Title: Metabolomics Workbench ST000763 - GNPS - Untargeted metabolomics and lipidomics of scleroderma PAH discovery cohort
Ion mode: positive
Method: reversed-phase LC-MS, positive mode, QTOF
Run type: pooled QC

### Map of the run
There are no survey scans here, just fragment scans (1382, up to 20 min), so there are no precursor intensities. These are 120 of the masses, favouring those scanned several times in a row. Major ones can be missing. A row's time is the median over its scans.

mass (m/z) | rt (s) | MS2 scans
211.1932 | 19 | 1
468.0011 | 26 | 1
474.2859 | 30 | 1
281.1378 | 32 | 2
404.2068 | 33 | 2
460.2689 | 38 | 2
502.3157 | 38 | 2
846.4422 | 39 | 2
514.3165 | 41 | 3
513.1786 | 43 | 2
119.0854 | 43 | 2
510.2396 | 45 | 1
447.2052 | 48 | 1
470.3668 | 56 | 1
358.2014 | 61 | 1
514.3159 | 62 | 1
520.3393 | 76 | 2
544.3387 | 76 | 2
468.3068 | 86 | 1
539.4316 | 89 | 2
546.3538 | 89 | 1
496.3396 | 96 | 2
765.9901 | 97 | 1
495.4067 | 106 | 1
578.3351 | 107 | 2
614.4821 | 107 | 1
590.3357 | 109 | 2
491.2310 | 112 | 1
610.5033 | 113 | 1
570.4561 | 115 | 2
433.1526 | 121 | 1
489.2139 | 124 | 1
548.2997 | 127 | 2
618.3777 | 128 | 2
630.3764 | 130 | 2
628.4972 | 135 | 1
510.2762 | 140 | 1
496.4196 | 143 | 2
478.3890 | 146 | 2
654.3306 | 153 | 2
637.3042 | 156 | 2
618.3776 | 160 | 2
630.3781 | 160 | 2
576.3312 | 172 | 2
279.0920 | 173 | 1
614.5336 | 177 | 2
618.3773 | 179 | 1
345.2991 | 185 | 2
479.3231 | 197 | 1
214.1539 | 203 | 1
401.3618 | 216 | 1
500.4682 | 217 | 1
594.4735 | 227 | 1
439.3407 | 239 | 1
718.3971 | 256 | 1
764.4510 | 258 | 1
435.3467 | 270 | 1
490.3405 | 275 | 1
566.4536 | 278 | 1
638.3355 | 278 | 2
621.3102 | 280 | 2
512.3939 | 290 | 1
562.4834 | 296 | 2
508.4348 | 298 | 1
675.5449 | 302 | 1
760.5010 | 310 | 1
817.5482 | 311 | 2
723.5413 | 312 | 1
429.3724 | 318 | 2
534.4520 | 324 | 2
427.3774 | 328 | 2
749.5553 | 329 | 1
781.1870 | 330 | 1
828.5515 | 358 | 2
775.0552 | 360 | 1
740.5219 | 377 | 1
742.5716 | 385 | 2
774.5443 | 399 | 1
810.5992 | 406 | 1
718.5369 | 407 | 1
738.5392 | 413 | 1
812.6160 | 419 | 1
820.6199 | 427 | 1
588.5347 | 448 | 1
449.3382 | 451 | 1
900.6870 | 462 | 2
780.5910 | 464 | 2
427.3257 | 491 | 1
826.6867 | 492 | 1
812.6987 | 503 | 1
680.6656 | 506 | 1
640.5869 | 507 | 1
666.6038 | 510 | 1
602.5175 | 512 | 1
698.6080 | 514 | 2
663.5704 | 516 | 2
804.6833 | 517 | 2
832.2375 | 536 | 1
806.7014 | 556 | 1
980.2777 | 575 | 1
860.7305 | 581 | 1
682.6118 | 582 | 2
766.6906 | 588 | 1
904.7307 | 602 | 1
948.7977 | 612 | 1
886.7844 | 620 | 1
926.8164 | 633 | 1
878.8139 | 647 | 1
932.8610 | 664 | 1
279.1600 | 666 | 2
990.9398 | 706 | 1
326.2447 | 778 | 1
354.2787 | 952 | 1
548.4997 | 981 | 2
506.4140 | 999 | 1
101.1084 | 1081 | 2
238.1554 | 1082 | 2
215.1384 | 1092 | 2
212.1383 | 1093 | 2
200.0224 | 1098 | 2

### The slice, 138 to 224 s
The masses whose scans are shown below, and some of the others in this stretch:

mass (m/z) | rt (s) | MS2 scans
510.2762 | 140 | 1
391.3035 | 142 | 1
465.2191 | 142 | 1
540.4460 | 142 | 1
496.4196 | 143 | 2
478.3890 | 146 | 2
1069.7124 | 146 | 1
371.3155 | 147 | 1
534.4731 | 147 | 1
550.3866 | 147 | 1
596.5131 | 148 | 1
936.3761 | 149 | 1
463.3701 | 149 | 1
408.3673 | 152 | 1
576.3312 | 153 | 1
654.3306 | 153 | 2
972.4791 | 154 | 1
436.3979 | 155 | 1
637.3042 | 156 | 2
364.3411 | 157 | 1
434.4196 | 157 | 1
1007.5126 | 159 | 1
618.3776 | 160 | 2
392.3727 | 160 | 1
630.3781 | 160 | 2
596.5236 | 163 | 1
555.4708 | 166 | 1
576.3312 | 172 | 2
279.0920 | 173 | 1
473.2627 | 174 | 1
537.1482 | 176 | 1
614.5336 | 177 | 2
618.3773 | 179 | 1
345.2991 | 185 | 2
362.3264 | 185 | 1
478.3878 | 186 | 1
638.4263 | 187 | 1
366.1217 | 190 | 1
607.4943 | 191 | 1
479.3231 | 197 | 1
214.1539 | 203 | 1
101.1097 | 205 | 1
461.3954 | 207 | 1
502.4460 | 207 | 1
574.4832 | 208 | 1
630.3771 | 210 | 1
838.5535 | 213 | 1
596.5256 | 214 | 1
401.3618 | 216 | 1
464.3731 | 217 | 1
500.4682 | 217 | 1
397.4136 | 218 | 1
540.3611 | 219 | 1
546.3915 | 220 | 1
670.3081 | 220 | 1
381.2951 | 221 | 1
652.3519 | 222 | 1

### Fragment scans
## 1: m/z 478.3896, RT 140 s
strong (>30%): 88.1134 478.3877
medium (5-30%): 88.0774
The ion is C29H52NO4+. A better scan would help confirm this.

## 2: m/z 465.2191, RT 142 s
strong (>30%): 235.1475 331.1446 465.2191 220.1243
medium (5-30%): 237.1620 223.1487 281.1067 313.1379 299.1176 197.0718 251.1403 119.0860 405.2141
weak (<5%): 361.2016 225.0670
Low-mass fragments fit 119.0860 C9H11+. Ranked ion formulas (unconfirmed): C27H33N2O3S+ 0.12. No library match.

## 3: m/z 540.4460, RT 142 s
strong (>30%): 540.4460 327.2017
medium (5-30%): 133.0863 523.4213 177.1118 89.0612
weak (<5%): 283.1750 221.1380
Ion C28H62NO8+, likely [M+NH4]+ of C28H58O8; structure open.
Peak formulas, by exact mass: 283.1750 C12H27O7+; 327.2017 C14H31O8+; 523.4213 C28H59O8+ (loss of NH3); 540.4460 C28H62NO8+ precursor
Candidates for C28H58O8 [M+NH4]+, with the chance of each: CCCCCCCCCCCCCCOCCOCCOCCOCCOCCOCCOCCO, p=0.26; CCCCCCCCCCCCC(C)OCCOCCOCCOCCOCCOCCOCCO (in silico), p=0.06; something else, p=0.68

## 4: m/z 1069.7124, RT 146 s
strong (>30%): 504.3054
Tentatively the lipid LPC 18:0 (C26H54NO7P, [2M+Na]+). This ion alone may not settle the call.

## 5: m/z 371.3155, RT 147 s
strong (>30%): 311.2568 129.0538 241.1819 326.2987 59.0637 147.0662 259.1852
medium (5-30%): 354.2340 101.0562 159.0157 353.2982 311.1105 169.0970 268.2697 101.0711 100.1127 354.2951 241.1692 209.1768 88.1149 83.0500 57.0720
The ion is C22H43O4+.

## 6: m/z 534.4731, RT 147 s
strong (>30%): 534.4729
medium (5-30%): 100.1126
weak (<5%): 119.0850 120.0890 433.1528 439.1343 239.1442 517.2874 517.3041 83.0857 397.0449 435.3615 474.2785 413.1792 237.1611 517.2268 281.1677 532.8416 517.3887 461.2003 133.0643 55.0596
Low-mass fragments fit 119.0850 C9H11+, 100.1126 C6H14N+, 83.0857 C6H11+. Ranked ion formulas (unconfirmed): C30H64NO6+ 0.16. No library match.

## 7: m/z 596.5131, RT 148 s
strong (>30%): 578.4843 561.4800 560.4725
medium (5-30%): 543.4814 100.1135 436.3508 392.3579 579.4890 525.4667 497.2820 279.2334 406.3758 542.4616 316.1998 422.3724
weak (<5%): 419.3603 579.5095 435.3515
Ranked ion formulas (unconfirmed): C38H66N3O2+ 0.42. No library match.

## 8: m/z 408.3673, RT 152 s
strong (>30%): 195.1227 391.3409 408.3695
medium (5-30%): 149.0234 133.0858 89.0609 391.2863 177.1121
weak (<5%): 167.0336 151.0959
Ion C22H50NO5+, likely [M+NH4]+ of C22H46O5; structure open.
Peak formulas, by exact mass: 151.0959 C6H15O4+; 195.1227 C8H19O5+; 391.3409 C22H47O5+ (loss of NH3); 408.3695 C22H50NO5+ precursor
Candidates for C22H46O5 [M+NH4]+, with the chance of each: 2-[2-[2-(2-tetradecoxyethoxy)ethoxy]ethoxy]ethanol, CCCCCCCCCCCCCCOCCOCCOCCOCCO, p=0.50; something else, p=0.50

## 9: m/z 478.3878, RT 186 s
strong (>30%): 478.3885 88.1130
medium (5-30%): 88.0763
The ion is C29H52NO4+.
Peak formulas, by exact mass: 88.0763 C4H10NO+; 88.1130 C5H14N+; 478.3885 C29H52NO4+ precursor

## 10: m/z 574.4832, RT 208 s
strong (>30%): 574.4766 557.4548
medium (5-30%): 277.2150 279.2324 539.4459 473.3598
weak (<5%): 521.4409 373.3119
Precursor loses H2O + NH3 to 539.4459. Ranked ion formulas (unconfirmed): C36H64NO4+ 0.89. Top candidate: [M+NH4]+ of C36H60O4. Assuming C36H64NO4+: assigned ions: 557.4548 C36H61O4+, 539.4459 C36H59O3+, 373.3119 C25H41O2+, 279.2324 C18H31O2+, 277.2150 C18H29O2+. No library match.

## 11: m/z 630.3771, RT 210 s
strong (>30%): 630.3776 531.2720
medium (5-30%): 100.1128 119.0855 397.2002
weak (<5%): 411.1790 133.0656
Low-mass fragments fit 119.0855 C9H11+, 100.1128 C6H14N+. Ranked ion formulas (unconfirmed): C39H52NO6+ 0.34; C32H57NO9P+ 0.26. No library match.

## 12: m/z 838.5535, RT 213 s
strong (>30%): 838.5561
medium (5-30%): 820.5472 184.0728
Ion C46H81NO10P+, likely [M+H]+ of C46H80NO10P; structure open. Class: Glycerophospholipids.
Peak formulas, by exact mass: 184.0728 C5H15NO4P+; 820.5472 C46H79NO9P+ (loss of H2O); 838.5561 C46H81NO10P+ precursor

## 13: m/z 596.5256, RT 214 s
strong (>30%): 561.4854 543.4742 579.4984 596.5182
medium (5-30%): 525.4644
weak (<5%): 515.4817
Ion formula probably C36H70NO5+.
Peak formulas, by exact mass: 515.4817 C35H63O2+; 525.4644 C36H61O2+; 561.4854 C36H65O4+ (loss of H2O + NH3); 579.4984 C36H67O5+ (loss of NH3)

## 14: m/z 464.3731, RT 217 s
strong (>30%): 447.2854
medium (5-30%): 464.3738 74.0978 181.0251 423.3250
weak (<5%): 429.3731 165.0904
Ion formula probably C28H50NO4+. A better scan would help confirm this. Much of the strong signal is not assigned to this ion.

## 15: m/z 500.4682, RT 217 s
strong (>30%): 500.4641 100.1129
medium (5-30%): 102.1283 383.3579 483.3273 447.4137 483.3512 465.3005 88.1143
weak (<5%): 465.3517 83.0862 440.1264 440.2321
Low-mass fragments fit 102.1283 C6H16N+, 100.1129 C6H14N+, 83.0862 C6H11+. Ranked ion formulas (unconfirmed): C30H62NO4+ 0.27. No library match.

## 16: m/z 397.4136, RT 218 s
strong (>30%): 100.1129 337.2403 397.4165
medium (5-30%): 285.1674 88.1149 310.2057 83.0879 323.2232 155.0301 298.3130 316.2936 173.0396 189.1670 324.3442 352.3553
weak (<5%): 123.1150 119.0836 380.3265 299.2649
The ion is C25H53N2O+. A better scan would help confirm this.

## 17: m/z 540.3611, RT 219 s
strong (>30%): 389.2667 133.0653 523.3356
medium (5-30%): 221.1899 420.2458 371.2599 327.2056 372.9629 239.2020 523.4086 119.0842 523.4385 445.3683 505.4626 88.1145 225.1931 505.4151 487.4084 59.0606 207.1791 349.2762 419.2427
Precursor loses NH3 to 523.3356. Low-mass fragments fit 59.0606 C2H7N2+. No confident formula. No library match.

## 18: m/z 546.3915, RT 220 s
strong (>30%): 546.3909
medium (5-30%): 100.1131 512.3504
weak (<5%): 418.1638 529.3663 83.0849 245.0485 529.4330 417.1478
Precursor loses NH3 to 529.3663. Low-mass fragments fit 100.1131 C6H14N+, 83.0849 C6H11+. Ranked ion formulas (unconfirmed): C28H56N3O5S+ 0.13. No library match.

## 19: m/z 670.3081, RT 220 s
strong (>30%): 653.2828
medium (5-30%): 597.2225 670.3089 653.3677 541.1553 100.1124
Precursor loses NH3 to 653.2828. Low-mass fragments fit 100.1124 C6H14N+. No confident formula. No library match.

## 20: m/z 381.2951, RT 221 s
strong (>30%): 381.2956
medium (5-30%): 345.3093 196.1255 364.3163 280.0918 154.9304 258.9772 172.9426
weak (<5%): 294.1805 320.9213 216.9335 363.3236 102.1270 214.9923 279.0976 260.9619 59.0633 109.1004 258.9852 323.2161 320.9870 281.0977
Low-mass fragments fit 109.1004 C8H13+, 102.1270 C6H16N+. No confident formula. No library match.

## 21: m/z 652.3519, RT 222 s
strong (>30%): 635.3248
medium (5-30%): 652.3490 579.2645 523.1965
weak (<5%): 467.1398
Ion formula probably C34H56NO7P2+.
Peak formulas, by exact mass: 467.1398 C22H29O7P2+; 579.2645 C30H45O7P2+ (loss of C4H11N); 635.3248 C34H53O7P2+ (loss of NH3); 652.3490 C34H56NO7P2+ precursor

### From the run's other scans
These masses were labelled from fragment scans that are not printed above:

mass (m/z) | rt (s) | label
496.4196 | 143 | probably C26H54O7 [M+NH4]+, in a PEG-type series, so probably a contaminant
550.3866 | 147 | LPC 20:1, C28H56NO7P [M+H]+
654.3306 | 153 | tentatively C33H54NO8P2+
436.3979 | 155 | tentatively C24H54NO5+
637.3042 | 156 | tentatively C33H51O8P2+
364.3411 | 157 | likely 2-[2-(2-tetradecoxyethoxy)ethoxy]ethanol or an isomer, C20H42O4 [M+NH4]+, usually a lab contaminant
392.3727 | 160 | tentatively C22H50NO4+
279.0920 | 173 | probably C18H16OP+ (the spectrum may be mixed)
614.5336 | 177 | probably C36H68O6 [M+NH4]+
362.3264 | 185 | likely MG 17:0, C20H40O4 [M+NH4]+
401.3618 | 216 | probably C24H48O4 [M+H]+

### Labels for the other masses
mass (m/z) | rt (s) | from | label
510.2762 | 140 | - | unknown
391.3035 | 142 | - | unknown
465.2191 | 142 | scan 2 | unknown
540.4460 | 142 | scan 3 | probably C28H58O8 [M+NH4]+, in a PEG-type series, so probably a contaminant
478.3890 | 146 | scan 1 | probably C29H52NO4+
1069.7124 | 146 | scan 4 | tentatively LPC 18:0, C26H54NO7P [2M+Na]+
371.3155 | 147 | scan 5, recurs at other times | probably C22H43O4+ (perhaps background, or a peak's tail)
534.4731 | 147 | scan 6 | unknown
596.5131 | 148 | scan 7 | unknown
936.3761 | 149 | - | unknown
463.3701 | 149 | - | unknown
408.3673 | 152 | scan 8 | probably C22H46O5 [M+NH4]+, in a PEG-type series, so probably a contaminant
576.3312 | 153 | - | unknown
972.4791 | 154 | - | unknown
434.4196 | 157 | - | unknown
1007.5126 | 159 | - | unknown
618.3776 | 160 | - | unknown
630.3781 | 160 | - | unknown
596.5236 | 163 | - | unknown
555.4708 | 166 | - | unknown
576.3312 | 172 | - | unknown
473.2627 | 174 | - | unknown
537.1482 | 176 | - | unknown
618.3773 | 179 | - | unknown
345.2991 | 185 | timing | probably [M+H]+ of the molecule that gives 362.3264 (likely MG 17:0)
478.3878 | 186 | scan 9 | C29H52NO4+
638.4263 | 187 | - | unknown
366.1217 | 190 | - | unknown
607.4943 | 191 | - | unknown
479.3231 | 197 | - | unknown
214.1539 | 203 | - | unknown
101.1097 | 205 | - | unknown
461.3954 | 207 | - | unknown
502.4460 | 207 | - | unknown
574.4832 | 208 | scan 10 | unknown
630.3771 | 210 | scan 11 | unknown
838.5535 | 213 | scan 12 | probably C46H80NO10P [M+H]+
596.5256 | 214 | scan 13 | tentatively C36H70NO5+
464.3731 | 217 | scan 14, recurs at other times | tentatively C28H50NO4+ (the spectrum may be mixed) (perhaps background, or a peak's tail)
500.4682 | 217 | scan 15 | unknown
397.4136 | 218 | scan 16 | probably C25H53N2O+
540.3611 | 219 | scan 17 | unknown
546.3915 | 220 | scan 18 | unknown
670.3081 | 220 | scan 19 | unknown
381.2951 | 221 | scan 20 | unknown
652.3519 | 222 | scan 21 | tentatively C34H56NO7P2+

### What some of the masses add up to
- At 185 s, 2 masses probably come from one molecule, likely MG 17:0 (C20H40O4): 362.3264 [M+NH4]+ and 345.2991 [M+H]+.